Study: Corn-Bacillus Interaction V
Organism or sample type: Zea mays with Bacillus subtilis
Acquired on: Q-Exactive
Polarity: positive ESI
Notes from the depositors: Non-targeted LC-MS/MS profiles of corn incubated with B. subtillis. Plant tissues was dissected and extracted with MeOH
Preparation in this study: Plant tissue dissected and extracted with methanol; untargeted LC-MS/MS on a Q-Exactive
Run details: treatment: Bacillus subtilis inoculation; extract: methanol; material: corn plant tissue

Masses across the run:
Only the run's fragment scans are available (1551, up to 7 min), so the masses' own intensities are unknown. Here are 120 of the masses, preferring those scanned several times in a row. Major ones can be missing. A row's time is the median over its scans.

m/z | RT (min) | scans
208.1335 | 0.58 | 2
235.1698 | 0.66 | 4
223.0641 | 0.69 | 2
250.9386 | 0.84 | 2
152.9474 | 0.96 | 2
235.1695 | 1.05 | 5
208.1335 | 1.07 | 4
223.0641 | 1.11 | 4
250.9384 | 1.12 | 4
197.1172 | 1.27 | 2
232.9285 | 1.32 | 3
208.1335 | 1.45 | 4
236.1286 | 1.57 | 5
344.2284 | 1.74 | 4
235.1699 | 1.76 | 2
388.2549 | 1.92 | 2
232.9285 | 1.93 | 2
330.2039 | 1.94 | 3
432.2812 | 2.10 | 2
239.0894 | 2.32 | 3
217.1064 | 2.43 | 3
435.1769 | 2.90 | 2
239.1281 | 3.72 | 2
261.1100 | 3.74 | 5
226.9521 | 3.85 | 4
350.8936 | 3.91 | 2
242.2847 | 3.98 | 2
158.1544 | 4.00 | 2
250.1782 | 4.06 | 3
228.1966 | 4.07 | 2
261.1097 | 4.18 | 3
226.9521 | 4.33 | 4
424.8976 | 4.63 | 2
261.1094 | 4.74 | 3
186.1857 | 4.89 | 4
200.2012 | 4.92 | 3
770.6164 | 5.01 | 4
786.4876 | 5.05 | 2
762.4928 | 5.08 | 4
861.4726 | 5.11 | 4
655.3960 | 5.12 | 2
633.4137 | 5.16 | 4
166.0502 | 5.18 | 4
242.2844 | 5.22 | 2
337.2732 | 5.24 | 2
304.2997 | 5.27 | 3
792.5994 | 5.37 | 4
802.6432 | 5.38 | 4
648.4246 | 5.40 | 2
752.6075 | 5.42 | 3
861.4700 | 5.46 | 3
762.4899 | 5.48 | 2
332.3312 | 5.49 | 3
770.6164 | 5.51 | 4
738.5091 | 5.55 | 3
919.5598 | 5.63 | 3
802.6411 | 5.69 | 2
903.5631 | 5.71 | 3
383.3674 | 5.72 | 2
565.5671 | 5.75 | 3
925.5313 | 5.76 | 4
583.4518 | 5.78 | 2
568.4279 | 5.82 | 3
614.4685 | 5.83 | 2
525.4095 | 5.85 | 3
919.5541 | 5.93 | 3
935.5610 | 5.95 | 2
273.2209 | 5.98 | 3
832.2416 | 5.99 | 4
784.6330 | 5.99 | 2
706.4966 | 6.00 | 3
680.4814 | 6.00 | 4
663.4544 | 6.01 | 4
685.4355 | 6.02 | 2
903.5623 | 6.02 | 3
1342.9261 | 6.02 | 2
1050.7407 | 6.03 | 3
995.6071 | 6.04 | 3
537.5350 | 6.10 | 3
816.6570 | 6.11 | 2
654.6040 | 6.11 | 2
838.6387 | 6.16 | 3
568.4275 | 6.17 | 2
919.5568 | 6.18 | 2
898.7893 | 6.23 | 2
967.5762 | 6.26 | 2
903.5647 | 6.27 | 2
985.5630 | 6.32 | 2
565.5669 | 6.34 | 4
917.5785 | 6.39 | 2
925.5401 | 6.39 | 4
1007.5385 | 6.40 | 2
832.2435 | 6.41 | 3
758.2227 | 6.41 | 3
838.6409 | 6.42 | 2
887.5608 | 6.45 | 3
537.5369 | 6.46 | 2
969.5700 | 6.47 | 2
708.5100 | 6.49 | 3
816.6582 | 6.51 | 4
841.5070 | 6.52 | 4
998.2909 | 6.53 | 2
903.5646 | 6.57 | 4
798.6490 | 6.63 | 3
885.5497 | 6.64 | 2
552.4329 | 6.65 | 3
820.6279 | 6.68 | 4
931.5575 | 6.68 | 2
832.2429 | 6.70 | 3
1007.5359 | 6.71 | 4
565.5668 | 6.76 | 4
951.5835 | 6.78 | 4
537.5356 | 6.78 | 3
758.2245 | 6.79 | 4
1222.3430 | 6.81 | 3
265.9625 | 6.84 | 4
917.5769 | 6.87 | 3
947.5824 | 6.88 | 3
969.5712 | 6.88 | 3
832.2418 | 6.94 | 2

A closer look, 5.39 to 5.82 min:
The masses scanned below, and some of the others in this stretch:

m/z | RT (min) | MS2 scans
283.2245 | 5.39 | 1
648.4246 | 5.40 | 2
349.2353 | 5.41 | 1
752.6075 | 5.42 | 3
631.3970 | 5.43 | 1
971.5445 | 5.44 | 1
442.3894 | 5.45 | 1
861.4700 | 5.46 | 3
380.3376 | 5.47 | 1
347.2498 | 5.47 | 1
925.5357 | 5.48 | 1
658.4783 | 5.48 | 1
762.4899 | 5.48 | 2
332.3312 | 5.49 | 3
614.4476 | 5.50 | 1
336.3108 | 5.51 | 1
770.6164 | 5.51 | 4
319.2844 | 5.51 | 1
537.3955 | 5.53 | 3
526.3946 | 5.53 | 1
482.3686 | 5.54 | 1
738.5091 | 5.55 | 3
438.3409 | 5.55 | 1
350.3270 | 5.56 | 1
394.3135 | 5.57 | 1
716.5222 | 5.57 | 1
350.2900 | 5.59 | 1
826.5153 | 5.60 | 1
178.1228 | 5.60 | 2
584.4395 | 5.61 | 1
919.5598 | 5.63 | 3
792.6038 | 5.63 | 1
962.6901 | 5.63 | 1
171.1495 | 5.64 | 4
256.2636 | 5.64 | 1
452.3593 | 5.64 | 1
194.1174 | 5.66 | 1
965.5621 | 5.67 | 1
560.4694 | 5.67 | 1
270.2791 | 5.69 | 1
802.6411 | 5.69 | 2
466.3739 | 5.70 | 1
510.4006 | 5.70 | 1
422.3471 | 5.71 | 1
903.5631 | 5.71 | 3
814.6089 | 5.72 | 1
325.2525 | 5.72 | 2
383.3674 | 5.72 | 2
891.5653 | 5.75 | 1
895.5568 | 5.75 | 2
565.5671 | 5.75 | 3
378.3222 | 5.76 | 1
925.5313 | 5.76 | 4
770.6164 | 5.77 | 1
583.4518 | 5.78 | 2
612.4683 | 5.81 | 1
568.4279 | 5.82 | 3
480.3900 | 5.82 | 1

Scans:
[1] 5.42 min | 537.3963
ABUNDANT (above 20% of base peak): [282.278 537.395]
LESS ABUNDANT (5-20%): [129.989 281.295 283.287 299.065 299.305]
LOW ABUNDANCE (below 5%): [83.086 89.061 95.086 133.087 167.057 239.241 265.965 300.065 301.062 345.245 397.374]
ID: Best ion formula, uncertain: C30H58NaO4S+. A better scan would help confirm this.

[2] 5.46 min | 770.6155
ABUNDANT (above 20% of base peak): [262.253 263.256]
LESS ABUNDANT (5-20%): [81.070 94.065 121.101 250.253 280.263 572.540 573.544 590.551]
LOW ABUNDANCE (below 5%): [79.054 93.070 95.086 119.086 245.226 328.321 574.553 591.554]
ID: C44H84NO9+; most likely C44H83NO9 as [M+H]+. No structure assigned. Confidence 0.98.
Peak formulas, by exact mass:
- 590.551: C38H72NO3+
- 574.553: C38H72NO2+
- 572.540: C38H70NO2+
- 280.263: C18H34NO+
- 262.253: C18H32N+
- 250.253: C17H32N+
- 245.226: C18H29+
- 121.101: C9H13+
- 95.086: C7H11+
- 94.065: C6H8N+
- 93.070: C7H9+
- 81.070: C6H9+

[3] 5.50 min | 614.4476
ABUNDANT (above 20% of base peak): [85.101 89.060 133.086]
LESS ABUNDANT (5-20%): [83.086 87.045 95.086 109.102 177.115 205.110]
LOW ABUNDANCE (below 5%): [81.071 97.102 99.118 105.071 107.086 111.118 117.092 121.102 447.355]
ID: C30H64NO11+; most likely C30H60O11 as [M+NH4]+. No structure assigned. Confidence 0.92. Class: Carboxylic acids and derivatives.
Peak formulas, by exact mass:
- 177.115: C11H15NO+•
- 133.086: C6H13O3+
- 117.092: C6H13O2+
- 111.118: C8H15+
- 109.102: C8H13+
- 107.086: C8H11+
- 105.071: C8H9+
- 97.102: C7H13+
- 95.086: C7H11+
- 89.060: C4H9O2+
- 87.045: C4H7O2+
- 85.101: C6H13+
- 83.086: C6H11+
- 81.071: C6H9+
Possible structures for C30H60O11 [M+NH4]+ (probability):
- CCCCCCCCCCCOCCOCCOCCOCCOCCOCCOCCOCCOCCC(=O)O (in silico) (11%)
- CCCCCCCCCCCC(=O)OCCOCCOCCOCCOCCOCCOCCOCCOCCO (6%)
- CCCCCCCCCCCOCCOCCOCCOCCOCCOCCOCCOCCOCC(=O)OC (in silico) (6%)
- something else (77%)

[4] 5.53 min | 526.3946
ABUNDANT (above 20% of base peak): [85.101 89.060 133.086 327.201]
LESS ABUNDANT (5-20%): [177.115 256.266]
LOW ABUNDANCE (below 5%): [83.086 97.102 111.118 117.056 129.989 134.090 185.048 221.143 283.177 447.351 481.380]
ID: C26H56NO9+; most likely C26H52O9 as [M+NH4]+. No structure assigned. Confidence 0.79. Class: Carboxylic acids and derivatives.
Peak formulas, by exact mass:
- 327.201: C14H31O8+
- 177.115: C11H15NO+•
- 133.086: C6H13O3+
- 89.060: C4H9O2+
- 85.101: C6H13+
- 83.086: C6H11+
Possible structures for C26H52O9 [M+NH4]+ (probability):
- CCCCCCCCCCCOCCOCCOCCOCCOCCOCCOCCOC=O (in silico) (14%)
- something else (86%)

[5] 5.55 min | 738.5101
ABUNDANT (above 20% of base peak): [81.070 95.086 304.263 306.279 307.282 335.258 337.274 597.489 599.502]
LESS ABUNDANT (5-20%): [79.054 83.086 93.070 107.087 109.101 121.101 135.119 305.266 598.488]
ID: C41H73NO8P+; most likely C41H72NO8P as [M+H]+. No structure assigned. Confidence 0.82. Class: Glycerophospholipids.
Peak formulas, by exact mass:
- 599.502: C39H67O4+
- 597.489: C39H65O4+
- 337.274: C21H37O3+
- 335.258: C21H35O3+
- 306.279: C20H36NO+
- 304.263: C20H34NO+
- 121.101: C9H13+
- 109.101: C8H13+
- 107.087: C8H11+
- 95.086: C7H11+
- 93.070: C7H9+
- 83.086: C6H11+
- 81.070: C6H9+
- 79.054: C6H7+
Possible structures for C41H72NO8P [M+H]+ (probability):
- CCC=CCC=CCC=CCCCCCCCC(=O)OCC(O)COP(=O)(O)OCCNC(=O)CCCCCCCC=CCC=CCCCCC (24%)
- something else (76%)

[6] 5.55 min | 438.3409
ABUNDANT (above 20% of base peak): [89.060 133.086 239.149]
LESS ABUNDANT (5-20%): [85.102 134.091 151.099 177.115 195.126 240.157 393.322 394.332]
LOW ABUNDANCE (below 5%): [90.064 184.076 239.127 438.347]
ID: Best ion formula, uncertain: C22H48NO7+. Confidence 0.53.
Peak formulas, by exact mass:
- 438.347: C22H48NO7+ precursor
- 393.322: C21H45O6+ (CH3NO lost)
- 239.149: C10H23O6+
- 177.115: C11H15NO+•
- 133.086: C6H13O3+
- 89.060: C4H9O2+
- 85.102: C6H13+

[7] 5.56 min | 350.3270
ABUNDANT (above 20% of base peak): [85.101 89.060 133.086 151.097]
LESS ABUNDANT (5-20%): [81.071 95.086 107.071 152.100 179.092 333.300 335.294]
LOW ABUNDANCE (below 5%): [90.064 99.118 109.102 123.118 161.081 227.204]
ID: C19H44NO4+; most likely C19H40O4 as [M+NH4]+. No structure assigned. Confidence 0.92. Class: Organooxygen compounds.
Peak formulas, by exact mass:
- 333.300: C19H41O4+ (NH3 lost)
- 151.097: C6H15O4+
- 107.071: C4H11O3+
- 95.086: C7H11+
- 85.101: C6H13+
- 81.071: C6H9+
Possible structures for C19H40O4 [M+NH4]+ (probability):
- 2-[2-(2-tridecoxyethoxy)ethoxy]ethanol, CCCCCCCCCCCCCOCCOCCOCCO (50%)
- 2-[2-(2-tridecan-2-yloxyethoxy)ethoxy]ethanol, CCCCCCCCCCCC(C)OCCOCCOCCO (9%)
- something else (41%)

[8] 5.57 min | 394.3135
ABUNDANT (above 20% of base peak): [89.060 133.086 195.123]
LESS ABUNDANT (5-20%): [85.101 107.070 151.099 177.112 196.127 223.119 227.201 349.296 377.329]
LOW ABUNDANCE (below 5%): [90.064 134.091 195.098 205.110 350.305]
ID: C20H44NO6+; most likely C20H40O6 as [M+NH4]+. No structure assigned. Confidence 0.92. Class: Carboxylic acids and derivatives.
Peak formulas, by exact mass:
- 349.296: C19H41O5+ (CH3NO lost)
- 223.119: C9H19O6+
- 195.123: C8H19O5+
- 177.112: C8H17O4+
- 133.086: C6H13O3+
- 107.070: C4H11O3+
- 89.060: C4H9O2+
- 85.101: C6H13+
Possible structures for C20H40O6 [M+NH4]+ (probability):
- CCCCCCCCCCCOCCOCCOCCOCCOC=O (in silico) (11%)
- CCCCCCCCC=COCCOCCOCCOCCOCCO (in silico) (3%)
- something else (86%)

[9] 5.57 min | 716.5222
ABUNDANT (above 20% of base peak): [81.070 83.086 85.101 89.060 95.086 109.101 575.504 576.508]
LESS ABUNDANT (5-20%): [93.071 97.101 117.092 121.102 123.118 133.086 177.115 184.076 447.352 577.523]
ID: Ion formula C39H75NO8P+; adduct and structure open. Confidence 0.99. Class: Glycerophospholipids.
Peak formulas, by exact mass:
- 577.523: C37H69O4+
- 575.504: C37H67O4+
- 184.076: C12H10NO+
- 109.101: C8H13+
- 97.101: C7H13+
- 95.086: C7H11+
- 93.071: C7H9+
- 85.101: C6H13+
- 83.086: C6H11+
- 81.070: C6H9+

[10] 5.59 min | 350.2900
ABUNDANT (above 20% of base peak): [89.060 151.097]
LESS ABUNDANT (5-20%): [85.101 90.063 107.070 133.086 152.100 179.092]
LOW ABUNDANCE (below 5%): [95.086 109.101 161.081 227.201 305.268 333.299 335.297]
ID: C18H40NO5+; most likely C18H36O5 as [M+NH4]+. No structure assigned. Confidence 0.97.
Peak formulas, by exact mass:
- 179.092: C7H15O5+
- 151.097: C6H15O4+
- 107.070: C4H11O3+
- 85.101: C6H13+
Possible structures for C18H36O5 [M+NH4]+ (probability):
- CCCCCCCCCCCOCCOCCOCCOC=O (in silico) (15%)
- something else (85%)

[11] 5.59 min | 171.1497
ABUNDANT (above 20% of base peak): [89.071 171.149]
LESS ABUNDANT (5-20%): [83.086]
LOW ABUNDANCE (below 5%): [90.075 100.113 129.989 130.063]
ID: C9H19N2O+; most likely C9H18N2O as [M+H]+. No structure assigned. Confidence 0.93.
Peak formulas, by exact mass:
- 171.149: C9H19N2O+ precursor
- 89.071: C3H9N2O+ (C6H10 lost)
- 83.086: C6H11+ (C3H8N2O lost)
Possible structures for C9H18N2O [M+H]+ (probability):
- 2-amino-N-cyclohexylpropanamide, CC(N)C(=O)NC1CCCCC1 (8%)
- 2-(methylamino)-N-(1-methylcyclopentyl)acetamide, CNCC(=O)NC1(C)CCCC1 (4%)
- 1-Cyclohexyl-3-ethylurea, CCNC(=O)NC1CCCCC1 (4%)
- something else (84%)

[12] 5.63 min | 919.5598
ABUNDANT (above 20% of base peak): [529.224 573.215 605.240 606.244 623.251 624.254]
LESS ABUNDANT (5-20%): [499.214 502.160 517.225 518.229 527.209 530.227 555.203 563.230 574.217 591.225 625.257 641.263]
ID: Formula: undetermined. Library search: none.

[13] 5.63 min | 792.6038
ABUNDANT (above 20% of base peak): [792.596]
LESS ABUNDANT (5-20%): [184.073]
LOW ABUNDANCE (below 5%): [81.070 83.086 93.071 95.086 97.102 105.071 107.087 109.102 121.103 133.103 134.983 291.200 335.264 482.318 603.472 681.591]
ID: By mass alone: 97.102 C7H13+, 95.086 C7H11+, 93.071 C7H9+, 83.086 C6H11+, 81.070 C6H9+. Formula: undetermined. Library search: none.

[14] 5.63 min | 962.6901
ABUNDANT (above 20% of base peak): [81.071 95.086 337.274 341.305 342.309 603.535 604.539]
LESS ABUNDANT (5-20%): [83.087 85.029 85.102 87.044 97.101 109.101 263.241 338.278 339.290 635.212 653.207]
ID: By mass alone: 109.101 C8H13+, 97.101 C7H13+, 95.086 C7H11+, 87.044 C4H7O2+, 85.102 C6H13+, 85.029 C4H5O2+, 83.087 C6H11+, 81.071 C6H9+. Formula: undetermined. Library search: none.

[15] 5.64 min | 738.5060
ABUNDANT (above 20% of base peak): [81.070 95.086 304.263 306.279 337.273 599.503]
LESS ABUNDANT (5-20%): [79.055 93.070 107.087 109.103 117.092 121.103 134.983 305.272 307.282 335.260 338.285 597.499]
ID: Probably PE 34:2, C39H74NO8P, as [M+Na]+. This ion alone may not settle the call. Confidence 0.83.
Peak formulas, by exact mass:
- 599.503: C37H68NaO4+
- 338.285: C24H36N+
- 335.260: C21H35O3+
- 305.272: C20H35NO+•
- 134.983: C3H4O4P+
- 95.086: C7H11+
- 93.070: C7H9+
- 81.070: C6H9+
- 79.055: C6H7+

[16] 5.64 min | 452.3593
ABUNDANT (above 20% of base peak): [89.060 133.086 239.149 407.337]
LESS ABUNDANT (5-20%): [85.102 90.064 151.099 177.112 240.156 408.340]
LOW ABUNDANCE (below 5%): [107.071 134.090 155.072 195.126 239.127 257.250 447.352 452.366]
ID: C23H50NO7+; most likely C23H46O7 as [M+NH4]+. No structure assigned. Confidence 0.93.
Peak formulas, by exact mass:
- 407.337: C22H47O6+ (CH3NO lost)
- 239.149: C10H23O6+
- 177.112: C8H17O4+
- 133.086: C6H13O3+
- 89.060: C4H9O2+
- 85.102: C6H13+
Possible structures for C23H46O7 [M+NH4]+ (probability):
- C=CCCCCCCCCCOCCOCCOCCOCCOCCOCCO (8%)
- CCCCCCCCCCCCOCCOCCOCCOCCOCCOC=O (in silico) (8%)
- something else (84%)

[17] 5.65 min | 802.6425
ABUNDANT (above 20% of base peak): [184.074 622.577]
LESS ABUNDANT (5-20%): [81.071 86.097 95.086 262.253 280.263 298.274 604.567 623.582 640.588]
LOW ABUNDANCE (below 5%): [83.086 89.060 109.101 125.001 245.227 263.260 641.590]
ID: Neutral losses: C6H12O6 to 622.577. By mass alone: 95.086 C7H11+, 86.097 C5H12N+, 81.071 C6H9+. Formula: undetermined. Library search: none.

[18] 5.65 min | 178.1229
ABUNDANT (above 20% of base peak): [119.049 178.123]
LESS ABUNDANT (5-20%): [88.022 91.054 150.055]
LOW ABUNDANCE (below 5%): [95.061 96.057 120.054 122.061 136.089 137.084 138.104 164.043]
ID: Ion formula C11H16NO+; adduct and structure open. Confidence 0.96.
Peak formulas, by exact mass:
- 178.123: C11H16NO+ precursor
- 119.049: C8H7O+ (C3H9N lost)
- 91.054: C7H7+ (C4H9NO lost)

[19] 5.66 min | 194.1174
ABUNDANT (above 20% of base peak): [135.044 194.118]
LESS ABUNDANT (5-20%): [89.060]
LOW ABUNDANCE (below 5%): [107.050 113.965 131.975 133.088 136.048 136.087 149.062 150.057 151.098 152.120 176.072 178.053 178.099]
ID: Ion formula C11H16NO2+; adduct and structure open. Confidence 0.99.
Peak formulas, by exact mass:
- 194.118: C11H16NO2+ precursor
- 135.044: C8H7O2+ (C3H9N lost)

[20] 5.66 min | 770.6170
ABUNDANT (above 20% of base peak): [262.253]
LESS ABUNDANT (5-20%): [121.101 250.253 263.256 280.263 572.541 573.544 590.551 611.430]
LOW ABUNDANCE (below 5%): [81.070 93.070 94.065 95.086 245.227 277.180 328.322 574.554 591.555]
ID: C44H84NO9+; most likely C44H83NO9 as [M+H]+. No structure assigned. Confidence 0.97. Class: Sphingolipids.
Peak formulas, by exact mass:
- 590.551: C38H72NO3+
- 574.554: C38H72NO2+
- 573.544: C35H73O5+
- 572.541: C38H70NO2+
- 328.322: C20H42NO2+
- 280.263: C18H34NO+
- 277.180: C17H25O3+
- 262.253: C18H32N+
- 250.253: C17H32N+
- 245.227: C18H29+
- 121.101: C9H13+
- 95.086: C7H11+
- 94.065: C6H8N+
- 93.070: C7H9+
- 81.070: C6H9+

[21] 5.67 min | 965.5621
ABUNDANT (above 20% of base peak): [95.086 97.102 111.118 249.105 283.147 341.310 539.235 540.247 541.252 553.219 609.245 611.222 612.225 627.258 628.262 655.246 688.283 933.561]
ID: By mass alone: 97.102 C7H13+, 95.086 C7H11+. Formula: undetermined. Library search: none.

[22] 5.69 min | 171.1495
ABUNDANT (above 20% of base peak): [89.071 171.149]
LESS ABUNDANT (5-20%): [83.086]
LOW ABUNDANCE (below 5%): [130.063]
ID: C9H19N2O+; most likely C9H18N2O as [M+H]+. No structure assigned. Confidence 0.93.
Peak formulas, by exact mass:
- 171.149: C9H19N2O+ precursor
- 89.071: C3H9N2O+ (C6H10 lost)
- 83.086: C6H11+ (C3H8N2O lost)
Possible structures for C9H18N2O [M+H]+ (probability):
- 2-amino-N-cyclohexylpropanamide, CC(N)C(=O)NC1CCCCC1 (8%)
- 2-(methylamino)-N-(1-methylcyclopentyl)acetamide, CNCC(=O)NC1(C)CCCC1 (4%)
- 1-Cyclohexyl-3-ethylurea, CCNC(=O)NC1CCCCC1 (4%)
- something else (84%)

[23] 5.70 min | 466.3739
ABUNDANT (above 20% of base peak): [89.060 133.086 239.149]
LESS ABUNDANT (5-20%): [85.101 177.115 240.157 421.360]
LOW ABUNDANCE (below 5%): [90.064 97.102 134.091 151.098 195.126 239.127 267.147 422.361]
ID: C24H52NO7+; most likely C24H48O7 as [M+NH4]+. No structure assigned. Confidence 0.96.
Peak formulas, by exact mass:
- 239.149: C10H23O6+
- 85.101: C6H13+

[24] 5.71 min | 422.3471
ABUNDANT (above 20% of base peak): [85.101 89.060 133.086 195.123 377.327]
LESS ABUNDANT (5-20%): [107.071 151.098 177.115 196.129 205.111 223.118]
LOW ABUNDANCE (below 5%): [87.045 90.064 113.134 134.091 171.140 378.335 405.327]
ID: C22H48NO6+; most likely C22H44O6 as [M+NH4]+. No structure assigned. Confidence 0.94. Class: Carboxylic acids and derivatives.
Peak formulas, by exact mass:
- 377.327: C21H45O5+ (CH3NO lost)
- 223.118: C9H19O6+
- 195.123: C8H19O5+
- 107.071: C4H11O3+
- 85.101: C6H13+
Possible structures for C22H44O6 [M+NH4]+ (probability):
- CCCCCCCCCCCCCOCCOCCOCCOCCOC=O (in silico) (12%)
- something else (88%)

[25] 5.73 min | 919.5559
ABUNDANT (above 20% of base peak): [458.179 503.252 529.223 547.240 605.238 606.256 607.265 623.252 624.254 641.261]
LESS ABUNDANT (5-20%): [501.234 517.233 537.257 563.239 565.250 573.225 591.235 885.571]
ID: Neutral losses: H2S to 885.571. Formula: undetermined. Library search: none.

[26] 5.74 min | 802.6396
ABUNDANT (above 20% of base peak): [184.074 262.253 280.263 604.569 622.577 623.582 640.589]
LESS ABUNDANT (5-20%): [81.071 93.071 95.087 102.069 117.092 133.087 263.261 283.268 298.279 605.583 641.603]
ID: Neutral losses: C6H10O5 to 640.589, C6H12O6 to 622.577. By mass alone: 81.071 C6H9+. Formula: undetermined. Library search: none.

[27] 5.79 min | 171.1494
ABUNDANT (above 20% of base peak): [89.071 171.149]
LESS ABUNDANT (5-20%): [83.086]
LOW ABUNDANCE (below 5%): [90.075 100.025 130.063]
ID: C9H19N2O+; most likely C9H18N2O as [M+H]+. No structure assigned. Confidence 0.93.
Peak formulas, by exact mass:
- 171.149: C9H19N2O+ precursor
- 89.071: C3H9N2O+ (C6H10 lost)
- 83.086: C6H11+ (C3H8N2O lost)
Possible structures for C9H18N2O [M+H]+ (probability):
- 2-amino-N-cyclohexylpropanamide, CC(N)C(=O)NC1CCCCC1 (8%)
- 2-(methylamino)-N-(1-methylcyclopentyl)acetamide, CNCC(=O)NC1(C)CCCC1 (4%)
- 1-Cyclohexyl-3-ethylurea, CCNC(=O)NC1CCCCC1 (4%)
- something else (84%)

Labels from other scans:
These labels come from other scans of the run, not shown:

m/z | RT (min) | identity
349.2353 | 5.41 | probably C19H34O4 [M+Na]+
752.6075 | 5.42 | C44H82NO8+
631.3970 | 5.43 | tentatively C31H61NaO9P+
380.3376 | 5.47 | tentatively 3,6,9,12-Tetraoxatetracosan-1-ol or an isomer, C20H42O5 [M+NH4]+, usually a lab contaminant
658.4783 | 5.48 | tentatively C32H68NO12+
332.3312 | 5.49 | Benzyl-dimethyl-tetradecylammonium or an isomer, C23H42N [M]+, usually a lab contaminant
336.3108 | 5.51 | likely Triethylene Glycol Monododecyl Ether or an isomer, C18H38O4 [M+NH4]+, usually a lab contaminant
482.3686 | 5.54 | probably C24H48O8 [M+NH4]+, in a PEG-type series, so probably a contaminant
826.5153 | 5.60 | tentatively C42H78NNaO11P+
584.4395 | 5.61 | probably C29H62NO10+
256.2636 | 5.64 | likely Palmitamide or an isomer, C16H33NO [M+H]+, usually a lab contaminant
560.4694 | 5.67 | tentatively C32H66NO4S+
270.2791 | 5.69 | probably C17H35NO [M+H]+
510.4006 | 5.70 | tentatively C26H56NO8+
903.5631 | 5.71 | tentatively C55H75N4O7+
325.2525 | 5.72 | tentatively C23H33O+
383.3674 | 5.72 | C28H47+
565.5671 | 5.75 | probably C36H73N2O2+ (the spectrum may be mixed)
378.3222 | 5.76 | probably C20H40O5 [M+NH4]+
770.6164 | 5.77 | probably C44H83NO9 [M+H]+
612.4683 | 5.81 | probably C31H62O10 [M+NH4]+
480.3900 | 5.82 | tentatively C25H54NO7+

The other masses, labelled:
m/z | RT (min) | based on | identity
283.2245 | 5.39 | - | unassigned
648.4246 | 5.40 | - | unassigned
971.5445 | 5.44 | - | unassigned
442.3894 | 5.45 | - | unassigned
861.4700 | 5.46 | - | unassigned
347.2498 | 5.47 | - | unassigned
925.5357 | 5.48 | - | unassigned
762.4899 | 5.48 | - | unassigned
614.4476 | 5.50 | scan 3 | probably C30H60O11 [M+NH4]+
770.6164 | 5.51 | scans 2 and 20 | probably C44H83NO9 [M+H]+
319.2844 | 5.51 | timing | probably [M+H]+ of the molecule that gives 336.3108 (likely Triethylene Glycol Monododecyl Ether or an isomer), usually a lab contaminant
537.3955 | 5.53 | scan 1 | tentatively C30H58NaO4S+
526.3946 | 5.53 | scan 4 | probably C26H52O9 [M+NH4]+, in a PEG-type series, so probably a contaminant
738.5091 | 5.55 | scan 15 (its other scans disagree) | likely PE 34:2, C39H74NO8P [M+Na]+
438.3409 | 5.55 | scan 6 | tentatively C22H48NO7+, in a PEG-type series, so probably a contaminant
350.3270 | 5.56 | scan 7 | probably C19H40O4 [M+NH4]+
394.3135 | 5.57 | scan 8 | probably C20H40O6 [M+NH4]+, in a PEG-type series, so probably a contaminant
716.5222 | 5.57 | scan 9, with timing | probably [M+H]+ of the molecule that gives 738.5091 (likely PE 34:2)
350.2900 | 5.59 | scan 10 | probably C18H36O5 [M+NH4]+, in a PEG-type series, so probably a contaminant
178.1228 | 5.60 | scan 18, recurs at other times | C11H16NO+ (perhaps background, or a peak's tail)
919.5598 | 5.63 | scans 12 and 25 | unassigned
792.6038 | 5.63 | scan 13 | unassigned
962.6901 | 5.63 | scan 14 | unassigned
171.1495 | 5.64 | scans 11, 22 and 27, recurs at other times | probably C9H18N2O [M+H]+ (perhaps background, or a peak's tail)
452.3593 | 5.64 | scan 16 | probably C23H46O7 [M+NH4]+
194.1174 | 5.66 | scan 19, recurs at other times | C11H16NO2+ (perhaps background, or a peak's tail)
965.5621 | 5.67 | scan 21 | unassigned
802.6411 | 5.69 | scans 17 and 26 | unassigned
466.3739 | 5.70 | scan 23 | probably C24H48O7 [M+NH4]+
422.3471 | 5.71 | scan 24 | probably C22H44O6 [M+NH4]+
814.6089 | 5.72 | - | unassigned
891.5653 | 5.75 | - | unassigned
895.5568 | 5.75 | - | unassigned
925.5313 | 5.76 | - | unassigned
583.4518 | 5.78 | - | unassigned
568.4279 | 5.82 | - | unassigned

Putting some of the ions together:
- At 5.51 min, 2 masses probably come from one molecule, likely Triethylene Glycol Monododecyl Ether or an isomer (C18H38O4), usually a lab contaminant: 336.3108 [M+NH4]+ and 319.2844 [M+H]+.
- At 5.55 min, 2 masses probably come from one molecule, likely PE 34:2 (C39H74NO8P): 738.5091 [M+Na]+ and 716.5222 [M+H]+.